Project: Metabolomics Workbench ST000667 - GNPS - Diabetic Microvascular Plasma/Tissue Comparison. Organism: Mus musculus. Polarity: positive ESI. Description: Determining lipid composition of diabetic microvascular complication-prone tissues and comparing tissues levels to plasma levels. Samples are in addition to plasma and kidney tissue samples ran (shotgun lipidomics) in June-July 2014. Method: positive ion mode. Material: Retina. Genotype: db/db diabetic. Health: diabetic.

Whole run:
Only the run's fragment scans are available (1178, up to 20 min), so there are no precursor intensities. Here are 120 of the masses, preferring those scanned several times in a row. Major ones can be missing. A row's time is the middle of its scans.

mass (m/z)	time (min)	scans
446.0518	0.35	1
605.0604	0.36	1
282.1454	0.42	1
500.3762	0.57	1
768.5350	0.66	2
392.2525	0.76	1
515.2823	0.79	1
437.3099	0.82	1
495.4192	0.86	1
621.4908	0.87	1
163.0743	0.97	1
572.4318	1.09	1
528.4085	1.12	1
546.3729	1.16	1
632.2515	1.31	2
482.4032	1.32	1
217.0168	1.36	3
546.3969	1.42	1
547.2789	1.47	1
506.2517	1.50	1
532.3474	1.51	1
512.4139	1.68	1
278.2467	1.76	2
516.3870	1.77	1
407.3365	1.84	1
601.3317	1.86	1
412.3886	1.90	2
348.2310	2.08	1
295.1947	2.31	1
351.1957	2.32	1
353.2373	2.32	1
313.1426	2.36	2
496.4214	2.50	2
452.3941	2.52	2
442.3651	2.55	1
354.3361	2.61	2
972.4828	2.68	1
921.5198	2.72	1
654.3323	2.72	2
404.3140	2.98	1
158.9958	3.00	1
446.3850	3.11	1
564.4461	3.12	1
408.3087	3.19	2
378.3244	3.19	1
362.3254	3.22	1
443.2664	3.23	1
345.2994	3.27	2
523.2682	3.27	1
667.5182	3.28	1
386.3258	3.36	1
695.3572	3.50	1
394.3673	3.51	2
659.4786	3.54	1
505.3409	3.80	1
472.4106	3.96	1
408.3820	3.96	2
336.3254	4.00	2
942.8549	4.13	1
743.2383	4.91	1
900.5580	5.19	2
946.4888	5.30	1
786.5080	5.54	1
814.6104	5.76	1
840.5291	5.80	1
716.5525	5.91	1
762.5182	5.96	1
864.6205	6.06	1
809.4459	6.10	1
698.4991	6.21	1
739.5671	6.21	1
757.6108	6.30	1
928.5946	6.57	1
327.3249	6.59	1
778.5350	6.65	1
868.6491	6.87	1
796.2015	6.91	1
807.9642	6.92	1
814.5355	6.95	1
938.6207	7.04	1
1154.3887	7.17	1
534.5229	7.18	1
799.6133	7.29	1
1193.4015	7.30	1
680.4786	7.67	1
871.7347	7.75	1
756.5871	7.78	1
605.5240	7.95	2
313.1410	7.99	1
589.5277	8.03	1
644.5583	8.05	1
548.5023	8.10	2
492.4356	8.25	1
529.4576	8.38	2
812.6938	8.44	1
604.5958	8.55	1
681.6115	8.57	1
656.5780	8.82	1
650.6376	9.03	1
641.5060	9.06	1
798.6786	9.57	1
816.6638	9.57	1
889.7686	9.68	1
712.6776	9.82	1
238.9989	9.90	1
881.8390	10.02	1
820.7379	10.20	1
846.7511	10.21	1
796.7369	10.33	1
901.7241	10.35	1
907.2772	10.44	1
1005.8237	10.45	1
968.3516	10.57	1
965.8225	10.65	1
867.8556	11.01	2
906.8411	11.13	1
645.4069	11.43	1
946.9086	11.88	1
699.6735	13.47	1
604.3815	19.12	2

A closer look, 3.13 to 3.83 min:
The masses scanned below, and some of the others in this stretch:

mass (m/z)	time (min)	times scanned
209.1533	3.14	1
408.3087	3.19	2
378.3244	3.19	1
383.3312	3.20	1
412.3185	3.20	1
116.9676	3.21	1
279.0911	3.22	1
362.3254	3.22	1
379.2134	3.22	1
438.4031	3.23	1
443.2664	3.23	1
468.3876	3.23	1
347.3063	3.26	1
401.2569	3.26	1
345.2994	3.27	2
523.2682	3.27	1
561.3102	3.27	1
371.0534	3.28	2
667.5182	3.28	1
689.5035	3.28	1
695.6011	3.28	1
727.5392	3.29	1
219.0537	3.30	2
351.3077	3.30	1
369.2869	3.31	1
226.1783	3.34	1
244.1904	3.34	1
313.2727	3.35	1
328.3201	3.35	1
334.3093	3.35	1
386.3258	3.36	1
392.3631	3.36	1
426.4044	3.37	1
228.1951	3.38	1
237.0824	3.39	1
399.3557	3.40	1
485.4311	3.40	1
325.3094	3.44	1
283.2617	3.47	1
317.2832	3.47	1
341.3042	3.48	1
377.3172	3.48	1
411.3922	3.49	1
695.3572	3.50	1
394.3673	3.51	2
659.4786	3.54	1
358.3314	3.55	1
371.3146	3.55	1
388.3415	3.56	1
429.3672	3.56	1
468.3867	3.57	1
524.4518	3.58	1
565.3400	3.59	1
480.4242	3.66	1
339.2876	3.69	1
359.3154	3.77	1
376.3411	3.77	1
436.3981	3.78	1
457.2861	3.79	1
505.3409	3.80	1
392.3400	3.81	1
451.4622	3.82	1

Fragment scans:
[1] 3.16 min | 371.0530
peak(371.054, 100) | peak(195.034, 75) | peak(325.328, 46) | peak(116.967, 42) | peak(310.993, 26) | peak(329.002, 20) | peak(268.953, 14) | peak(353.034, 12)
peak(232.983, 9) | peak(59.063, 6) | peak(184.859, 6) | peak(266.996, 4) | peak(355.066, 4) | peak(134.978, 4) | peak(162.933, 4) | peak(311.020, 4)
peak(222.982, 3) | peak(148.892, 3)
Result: Likely metal adduct ion. A better scan would help confirm this.

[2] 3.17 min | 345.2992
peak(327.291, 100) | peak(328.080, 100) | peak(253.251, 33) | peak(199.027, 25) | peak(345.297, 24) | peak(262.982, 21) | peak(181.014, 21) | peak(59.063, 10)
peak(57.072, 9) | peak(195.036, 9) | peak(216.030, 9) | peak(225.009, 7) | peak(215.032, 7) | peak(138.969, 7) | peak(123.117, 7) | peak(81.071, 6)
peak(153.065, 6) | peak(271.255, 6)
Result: Ion formula probably C20H41O4+. A better scan would help confirm this.

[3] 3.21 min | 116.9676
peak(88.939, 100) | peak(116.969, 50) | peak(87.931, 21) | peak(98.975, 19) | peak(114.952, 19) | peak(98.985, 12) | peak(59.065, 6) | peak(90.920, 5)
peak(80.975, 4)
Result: Likely inorganic or metal-containing ion.

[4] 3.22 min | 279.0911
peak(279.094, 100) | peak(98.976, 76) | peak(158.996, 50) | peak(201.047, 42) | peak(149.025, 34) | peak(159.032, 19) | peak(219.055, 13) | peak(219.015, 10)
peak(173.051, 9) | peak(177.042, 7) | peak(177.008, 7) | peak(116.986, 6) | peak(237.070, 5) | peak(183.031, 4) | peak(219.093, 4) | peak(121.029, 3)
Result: Composition C18H16OP+; not identified further. Much of the strong signal is not assigned to this ion.

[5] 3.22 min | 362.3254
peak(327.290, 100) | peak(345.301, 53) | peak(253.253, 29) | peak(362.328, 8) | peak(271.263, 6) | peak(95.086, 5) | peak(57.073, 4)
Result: Probably MG 17:0, C20H40O4, as [M+NH4]+.
Peak formulas, by exact mass:
95.086 = C7H11+
253.253 = C17H33O+
271.263 = C17H35O2+
327.290 = C20H39O3+
345.301 = C20H41O4+
362.328 = C20H44NO4+ precursor

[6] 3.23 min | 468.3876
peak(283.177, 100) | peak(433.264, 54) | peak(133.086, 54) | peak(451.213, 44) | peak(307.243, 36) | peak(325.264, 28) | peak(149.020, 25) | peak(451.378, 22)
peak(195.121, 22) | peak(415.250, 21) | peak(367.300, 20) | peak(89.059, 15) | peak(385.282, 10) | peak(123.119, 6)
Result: C24H54NO7+; most likely C24H50O7 as [M+NH4]+. No structure assigned.

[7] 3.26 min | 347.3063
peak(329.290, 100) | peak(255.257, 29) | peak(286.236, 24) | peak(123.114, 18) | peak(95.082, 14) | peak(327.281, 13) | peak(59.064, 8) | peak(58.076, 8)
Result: Ion formula probably C20H44O2P+. A better scan would help confirm this.

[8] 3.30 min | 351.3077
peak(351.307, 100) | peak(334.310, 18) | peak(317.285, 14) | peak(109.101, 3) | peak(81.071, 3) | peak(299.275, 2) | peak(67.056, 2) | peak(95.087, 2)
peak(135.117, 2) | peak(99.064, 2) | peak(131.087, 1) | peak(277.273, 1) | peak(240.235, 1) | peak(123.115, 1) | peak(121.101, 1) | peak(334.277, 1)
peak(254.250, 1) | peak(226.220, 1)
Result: Low-mass fragments fit 135.117 C10H15+, 121.101 C9H13+, 109.101 C8H13+, 81.071 C6H9+. No confident formula. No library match.

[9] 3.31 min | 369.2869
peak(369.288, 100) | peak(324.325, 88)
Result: Ion formula probably C20H43NaO2P+. Another ion of the same compound would help confirm this.

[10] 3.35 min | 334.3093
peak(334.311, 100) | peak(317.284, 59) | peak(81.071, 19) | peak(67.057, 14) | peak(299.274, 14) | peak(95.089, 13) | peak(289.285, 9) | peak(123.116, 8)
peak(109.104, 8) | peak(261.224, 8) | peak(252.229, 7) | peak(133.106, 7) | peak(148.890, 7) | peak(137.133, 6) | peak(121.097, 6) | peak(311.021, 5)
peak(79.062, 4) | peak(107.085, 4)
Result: Composition C22H40NO+; not identified further.

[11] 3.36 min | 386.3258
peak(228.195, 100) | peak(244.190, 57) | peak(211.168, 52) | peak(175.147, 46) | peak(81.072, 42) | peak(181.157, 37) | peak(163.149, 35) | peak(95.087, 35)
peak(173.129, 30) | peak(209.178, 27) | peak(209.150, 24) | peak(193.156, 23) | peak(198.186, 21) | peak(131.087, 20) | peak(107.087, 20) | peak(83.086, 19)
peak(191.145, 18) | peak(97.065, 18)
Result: Low-mass fragments fit 163.149 C12H19+, 97.065 C6H9O+, 83.086 C6H11+. No confident formula. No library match.

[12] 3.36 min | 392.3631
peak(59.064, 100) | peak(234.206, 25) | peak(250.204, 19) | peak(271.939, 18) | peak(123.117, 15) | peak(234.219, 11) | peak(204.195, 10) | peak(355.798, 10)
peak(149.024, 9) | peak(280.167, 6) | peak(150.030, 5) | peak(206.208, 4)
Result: Low-mass fragments fit 150.030 C6H4N3O2+, 123.117 C9H15+. No confident formula. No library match.

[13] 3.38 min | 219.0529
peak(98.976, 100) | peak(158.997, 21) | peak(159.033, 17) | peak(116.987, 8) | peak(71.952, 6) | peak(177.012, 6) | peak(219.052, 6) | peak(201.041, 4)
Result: Likely metal adduct ion.

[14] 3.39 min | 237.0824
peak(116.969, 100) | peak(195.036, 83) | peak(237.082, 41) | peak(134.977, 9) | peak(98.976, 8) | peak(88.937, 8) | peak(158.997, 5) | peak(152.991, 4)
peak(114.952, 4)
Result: Likely inorganic or metal-containing ion.

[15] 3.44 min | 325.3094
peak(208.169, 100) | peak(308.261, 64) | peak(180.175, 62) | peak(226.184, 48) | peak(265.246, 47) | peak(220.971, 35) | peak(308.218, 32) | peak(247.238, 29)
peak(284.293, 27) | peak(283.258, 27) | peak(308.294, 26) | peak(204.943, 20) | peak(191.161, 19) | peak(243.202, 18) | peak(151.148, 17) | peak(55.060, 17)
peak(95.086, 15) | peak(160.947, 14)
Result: Low-mass fragments fit 151.148 C11H19+, 95.086 C7H11+. No confident formula. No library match.

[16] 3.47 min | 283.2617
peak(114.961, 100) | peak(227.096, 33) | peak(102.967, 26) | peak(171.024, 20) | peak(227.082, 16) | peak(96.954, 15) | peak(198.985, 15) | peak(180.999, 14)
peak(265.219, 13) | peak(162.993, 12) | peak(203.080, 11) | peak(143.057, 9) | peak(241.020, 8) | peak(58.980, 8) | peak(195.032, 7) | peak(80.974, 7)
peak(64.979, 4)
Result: Ion formula probably C18H35O2+. Much of the strong signal is not assigned to this ion.

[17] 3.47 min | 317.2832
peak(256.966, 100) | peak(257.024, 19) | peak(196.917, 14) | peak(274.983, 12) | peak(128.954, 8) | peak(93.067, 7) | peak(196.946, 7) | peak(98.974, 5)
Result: Ion formula probably C22H37O+. Another ion of the same compound would help confirm this. Much of the strong signal is not assigned to this ion.

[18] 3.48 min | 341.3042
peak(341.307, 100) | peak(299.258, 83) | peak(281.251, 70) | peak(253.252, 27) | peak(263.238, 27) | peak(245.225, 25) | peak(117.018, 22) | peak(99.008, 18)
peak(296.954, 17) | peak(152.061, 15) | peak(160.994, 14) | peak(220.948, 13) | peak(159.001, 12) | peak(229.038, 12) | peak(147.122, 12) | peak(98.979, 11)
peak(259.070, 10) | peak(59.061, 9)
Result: Composition C21H41O3+; not identified further.

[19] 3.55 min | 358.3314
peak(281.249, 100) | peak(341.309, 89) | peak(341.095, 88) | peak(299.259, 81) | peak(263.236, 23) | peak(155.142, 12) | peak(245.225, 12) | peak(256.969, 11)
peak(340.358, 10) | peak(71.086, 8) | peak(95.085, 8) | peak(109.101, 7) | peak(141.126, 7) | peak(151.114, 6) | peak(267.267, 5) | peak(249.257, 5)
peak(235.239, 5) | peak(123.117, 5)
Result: Ion formula probably C21H44NO3+. Another ion of the same compound would help confirm this.

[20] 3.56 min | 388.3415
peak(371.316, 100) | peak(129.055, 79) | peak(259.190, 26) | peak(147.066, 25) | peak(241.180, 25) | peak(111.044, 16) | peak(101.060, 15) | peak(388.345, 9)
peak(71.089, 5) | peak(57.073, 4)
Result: Composition C22H46NO4+; not identified further. Likely class: Fatty Acyls.
Peak formulas, by exact mass:
101.060 = C5H9O2+
111.044 = C6H7O2+
129.055 = C6H9O3+
147.066 = C6H11O4+
259.190 = C14H27O4+
371.316 = C22H43O4+
388.345 = C22H46NO4+ precursor

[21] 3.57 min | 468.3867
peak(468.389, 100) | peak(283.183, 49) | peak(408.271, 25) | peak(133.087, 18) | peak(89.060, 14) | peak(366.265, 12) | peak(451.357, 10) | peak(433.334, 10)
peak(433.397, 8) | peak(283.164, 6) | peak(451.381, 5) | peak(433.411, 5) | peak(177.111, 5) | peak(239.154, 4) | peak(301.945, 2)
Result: Ion formula probably C24H54NO7+. A better scan would help confirm this.

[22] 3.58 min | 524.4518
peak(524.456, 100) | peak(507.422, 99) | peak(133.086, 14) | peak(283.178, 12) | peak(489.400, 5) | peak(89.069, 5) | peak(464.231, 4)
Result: Ion formula probably C28H62NO7+. A better scan would help confirm this.

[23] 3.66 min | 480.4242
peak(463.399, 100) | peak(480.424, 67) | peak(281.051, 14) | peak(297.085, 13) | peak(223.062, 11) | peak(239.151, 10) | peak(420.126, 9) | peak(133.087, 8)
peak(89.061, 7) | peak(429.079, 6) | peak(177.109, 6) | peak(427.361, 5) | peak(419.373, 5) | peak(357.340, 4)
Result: Ion formula probably C26H58NO6+. This spectrum alone may not be enough to confirm it.
Chance of each structure for C26H54O6 [M+NH4]+:
2-[2-[2-[2-(2-hexadecoxyethoxy)ethoxy]ethoxy]ethoxy]ethanol, CCCCCCCCCCCCCCCCOCCOCCOCCOCCOCCO (19%)
none of these (81%)
Peak formulas, by exact mass:
419.373 = C24H51O5+
463.399 = C26H55O6+
480.424 = C26H58NO6+ precursor

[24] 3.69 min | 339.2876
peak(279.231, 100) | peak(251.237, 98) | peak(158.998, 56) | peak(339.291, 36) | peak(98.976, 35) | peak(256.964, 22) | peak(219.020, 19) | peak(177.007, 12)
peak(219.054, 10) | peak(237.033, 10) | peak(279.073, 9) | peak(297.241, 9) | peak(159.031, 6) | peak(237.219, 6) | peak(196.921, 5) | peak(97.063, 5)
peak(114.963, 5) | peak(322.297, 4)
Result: Ion formula probably C21H39O3+. This spectrum alone may not be enough to confirm it.
Peak formulas, by exact mass:
251.237 = C17H31O+
279.231 = C18H31O2+
339.291 = C21H39O3+ precursor

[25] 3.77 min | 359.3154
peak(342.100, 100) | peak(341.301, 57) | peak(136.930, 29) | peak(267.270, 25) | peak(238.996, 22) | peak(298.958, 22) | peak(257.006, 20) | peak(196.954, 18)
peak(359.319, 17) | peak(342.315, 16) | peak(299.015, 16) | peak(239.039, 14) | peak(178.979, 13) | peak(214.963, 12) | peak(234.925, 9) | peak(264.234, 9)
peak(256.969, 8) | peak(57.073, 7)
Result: Composition C21H43O4+; not identified further. A better scan would help confirm this. Much of the strong signal is not assigned to this ion.

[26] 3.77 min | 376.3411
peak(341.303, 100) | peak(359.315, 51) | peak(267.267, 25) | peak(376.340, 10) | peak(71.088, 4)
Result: Composition C21H46NO4+; not identified further. A better scan would help confirm this.

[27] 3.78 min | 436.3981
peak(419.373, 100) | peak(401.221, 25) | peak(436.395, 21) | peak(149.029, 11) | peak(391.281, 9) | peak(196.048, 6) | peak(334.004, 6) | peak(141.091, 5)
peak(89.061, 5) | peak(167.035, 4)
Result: C24H54NO5+; most likely C24H50O5 as [M+NH4]+. No structure assigned. A better scan would help confirm this.
Chance of each structure for C24H50O5 [M+NH4]+:
2-[2-[2-(2-hexadecoxyethoxy)ethoxy]ethoxy]ethanol, CCCCCCCCCCCCCCCCOCCOCCOCCOCCO (37%)
none of these (63%)
Peak formulas, by exact mass:
141.091 = C8H13O2+
419.373 = C24H51O5+
436.395 = C24H54NO5+ precursor

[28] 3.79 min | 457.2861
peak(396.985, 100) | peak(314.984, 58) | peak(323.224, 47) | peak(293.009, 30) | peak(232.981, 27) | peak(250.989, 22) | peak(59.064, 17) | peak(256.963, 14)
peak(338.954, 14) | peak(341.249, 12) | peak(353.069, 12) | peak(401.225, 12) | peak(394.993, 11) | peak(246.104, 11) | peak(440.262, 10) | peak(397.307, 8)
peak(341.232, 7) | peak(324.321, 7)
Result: Precursor loses NH3 to 440.262, C4H8 to 401.225. No confident formula. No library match.

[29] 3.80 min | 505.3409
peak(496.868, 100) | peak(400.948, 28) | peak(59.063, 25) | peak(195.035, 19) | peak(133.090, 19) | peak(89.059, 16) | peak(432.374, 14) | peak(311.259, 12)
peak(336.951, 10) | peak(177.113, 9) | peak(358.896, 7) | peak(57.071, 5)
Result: Low-mass fragments fit 89.059 C4H9O2+, 57.071 C4H9+. No confident formula. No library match.

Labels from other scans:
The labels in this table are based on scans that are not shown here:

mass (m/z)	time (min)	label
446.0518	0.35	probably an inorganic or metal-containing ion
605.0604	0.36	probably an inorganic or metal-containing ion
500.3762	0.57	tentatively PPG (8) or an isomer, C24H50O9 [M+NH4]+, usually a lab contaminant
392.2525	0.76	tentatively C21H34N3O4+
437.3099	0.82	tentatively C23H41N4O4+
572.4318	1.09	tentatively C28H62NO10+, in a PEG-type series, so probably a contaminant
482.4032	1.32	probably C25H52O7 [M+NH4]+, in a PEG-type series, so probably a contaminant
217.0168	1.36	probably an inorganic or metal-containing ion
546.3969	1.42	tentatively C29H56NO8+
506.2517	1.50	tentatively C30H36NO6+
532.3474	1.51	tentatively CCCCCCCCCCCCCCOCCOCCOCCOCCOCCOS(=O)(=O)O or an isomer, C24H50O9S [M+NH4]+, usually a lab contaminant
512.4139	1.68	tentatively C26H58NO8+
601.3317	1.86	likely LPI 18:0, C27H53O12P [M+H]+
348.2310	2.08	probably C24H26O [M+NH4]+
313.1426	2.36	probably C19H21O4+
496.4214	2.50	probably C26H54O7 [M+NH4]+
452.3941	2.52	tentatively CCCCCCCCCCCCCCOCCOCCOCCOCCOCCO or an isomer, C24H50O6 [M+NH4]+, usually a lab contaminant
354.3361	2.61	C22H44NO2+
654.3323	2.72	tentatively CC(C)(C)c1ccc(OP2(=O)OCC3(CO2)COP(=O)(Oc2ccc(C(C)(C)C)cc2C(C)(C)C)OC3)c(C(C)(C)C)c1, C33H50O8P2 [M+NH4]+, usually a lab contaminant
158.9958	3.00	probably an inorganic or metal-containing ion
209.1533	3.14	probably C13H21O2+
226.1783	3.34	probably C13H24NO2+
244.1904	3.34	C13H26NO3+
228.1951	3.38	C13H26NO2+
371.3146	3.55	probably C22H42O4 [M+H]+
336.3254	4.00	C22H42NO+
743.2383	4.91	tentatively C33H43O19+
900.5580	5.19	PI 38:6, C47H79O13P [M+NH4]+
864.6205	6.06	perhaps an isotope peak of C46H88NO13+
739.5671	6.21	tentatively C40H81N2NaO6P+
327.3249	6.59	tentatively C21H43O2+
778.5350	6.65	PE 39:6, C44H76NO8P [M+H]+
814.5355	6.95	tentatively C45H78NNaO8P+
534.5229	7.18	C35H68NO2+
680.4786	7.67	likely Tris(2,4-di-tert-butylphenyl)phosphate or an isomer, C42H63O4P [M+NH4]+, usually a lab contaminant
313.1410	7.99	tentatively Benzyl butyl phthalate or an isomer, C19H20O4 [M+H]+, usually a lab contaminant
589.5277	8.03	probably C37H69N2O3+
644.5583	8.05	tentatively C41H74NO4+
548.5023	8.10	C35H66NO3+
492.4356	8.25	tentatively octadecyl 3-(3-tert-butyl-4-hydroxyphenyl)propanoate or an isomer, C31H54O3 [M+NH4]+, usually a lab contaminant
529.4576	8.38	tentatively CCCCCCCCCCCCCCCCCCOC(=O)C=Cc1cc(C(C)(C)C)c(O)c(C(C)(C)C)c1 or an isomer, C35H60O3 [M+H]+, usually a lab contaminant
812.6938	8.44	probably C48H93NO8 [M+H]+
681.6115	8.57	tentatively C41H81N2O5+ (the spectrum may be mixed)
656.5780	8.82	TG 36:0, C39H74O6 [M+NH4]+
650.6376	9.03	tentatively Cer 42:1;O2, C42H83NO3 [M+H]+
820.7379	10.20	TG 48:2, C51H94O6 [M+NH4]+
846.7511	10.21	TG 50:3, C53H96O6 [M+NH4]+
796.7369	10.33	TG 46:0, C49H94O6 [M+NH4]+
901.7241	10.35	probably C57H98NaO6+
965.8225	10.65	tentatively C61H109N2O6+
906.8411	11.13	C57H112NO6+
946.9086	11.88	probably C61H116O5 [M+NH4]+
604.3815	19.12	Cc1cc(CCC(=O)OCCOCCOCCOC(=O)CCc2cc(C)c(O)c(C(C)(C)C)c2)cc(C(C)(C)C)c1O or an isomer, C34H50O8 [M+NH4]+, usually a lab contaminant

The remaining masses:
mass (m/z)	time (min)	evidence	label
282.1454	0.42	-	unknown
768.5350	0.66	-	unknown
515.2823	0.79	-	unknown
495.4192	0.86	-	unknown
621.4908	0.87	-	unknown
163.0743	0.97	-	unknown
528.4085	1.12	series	likely an ethoxylated polymer, one of a series with steps of C2H4O
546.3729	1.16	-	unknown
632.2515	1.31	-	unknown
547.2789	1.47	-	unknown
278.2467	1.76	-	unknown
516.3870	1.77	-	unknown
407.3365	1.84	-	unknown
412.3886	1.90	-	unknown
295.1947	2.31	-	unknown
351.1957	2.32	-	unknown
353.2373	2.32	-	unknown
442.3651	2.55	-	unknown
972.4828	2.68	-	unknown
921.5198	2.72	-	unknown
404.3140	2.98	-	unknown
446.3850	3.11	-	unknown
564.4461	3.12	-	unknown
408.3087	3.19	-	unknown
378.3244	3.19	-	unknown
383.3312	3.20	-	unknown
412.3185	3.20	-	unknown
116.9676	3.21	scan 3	probably an inorganic or metal-containing ion
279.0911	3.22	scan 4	probably C18H16OP+ (the spectrum may be mixed)
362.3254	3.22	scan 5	likely MG 17:0, C20H40O4 [M+NH4]+
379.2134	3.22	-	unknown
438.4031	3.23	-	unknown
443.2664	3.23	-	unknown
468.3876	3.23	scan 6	probably C24H50O7 [M+NH4]+
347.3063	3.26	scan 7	tentatively C20H44O2P+
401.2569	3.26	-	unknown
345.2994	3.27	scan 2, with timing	probably [M+H]+ of the molecule that gives 362.3254 (likely MG 17:0)
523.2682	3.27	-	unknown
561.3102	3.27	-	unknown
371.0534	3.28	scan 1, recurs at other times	probably a metal adduct ion (perhaps background, or a peak's tail)
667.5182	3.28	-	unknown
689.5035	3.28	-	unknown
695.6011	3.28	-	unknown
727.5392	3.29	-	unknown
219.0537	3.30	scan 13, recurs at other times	probably a metal adduct ion (perhaps background, or a peak's tail)
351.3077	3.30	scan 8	unknown
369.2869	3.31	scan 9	tentatively C20H43NaO2P+
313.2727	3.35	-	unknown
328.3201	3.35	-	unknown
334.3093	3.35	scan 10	probably C22H40NO+
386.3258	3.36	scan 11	unknown
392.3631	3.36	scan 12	unknown
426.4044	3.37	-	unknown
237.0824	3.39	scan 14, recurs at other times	probably an inorganic or metal-containing ion (perhaps background, or a peak's tail)
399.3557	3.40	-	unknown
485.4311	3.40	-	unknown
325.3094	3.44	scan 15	unknown
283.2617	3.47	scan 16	tentatively C18H35O2+ (the spectrum may be mixed)
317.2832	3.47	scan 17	tentatively C22H37O+ (the spectrum may be mixed)
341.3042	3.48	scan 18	probably C21H41O3+
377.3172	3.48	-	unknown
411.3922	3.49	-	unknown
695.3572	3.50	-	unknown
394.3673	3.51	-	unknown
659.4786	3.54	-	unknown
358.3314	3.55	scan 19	tentatively C21H44NO3+
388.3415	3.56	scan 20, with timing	probably [M+NH4]+ of the molecule that gives 371.3146 (C22H42O4)
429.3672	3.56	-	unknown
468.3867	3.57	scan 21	tentatively C24H54NO7+
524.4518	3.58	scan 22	tentatively C28H62NO7+
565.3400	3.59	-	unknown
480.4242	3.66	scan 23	tentatively C26H58NO6+
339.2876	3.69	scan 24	tentatively C21H39O3+
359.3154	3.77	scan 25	probably C21H43O4+ (the spectrum may be mixed)
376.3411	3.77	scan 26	probably C21H46NO4+
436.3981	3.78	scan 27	probably C24H50O5 [M+NH4]+
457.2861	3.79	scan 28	unknown
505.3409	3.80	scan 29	unknown
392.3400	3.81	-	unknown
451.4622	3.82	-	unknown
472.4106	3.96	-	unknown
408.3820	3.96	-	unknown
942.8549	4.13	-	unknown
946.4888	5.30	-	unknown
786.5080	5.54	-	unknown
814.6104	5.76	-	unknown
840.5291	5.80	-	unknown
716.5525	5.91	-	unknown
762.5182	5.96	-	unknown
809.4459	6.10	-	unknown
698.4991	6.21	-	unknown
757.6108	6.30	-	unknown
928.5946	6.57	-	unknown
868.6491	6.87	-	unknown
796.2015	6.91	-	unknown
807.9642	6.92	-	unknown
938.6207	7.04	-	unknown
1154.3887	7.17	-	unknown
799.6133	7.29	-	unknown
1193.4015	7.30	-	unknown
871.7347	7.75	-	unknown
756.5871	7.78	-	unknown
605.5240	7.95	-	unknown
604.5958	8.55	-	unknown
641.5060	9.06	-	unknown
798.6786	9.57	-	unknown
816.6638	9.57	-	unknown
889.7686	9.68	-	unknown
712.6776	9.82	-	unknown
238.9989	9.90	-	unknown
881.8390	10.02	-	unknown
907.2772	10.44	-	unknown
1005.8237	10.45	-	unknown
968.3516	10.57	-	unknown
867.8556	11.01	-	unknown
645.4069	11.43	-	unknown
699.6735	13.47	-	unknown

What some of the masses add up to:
- At 3.22 min, 2 masses probably come from one molecule, likely MG 17:0 (C20H40O4): 362.3254 [M+NH4]+ and 345.2994 [M+H]+.
- At 3.55 min, 2 masses probably come from one molecule, C22H42O4: 371.3146 [M+H]+ and 388.3415 [M+NH4]+.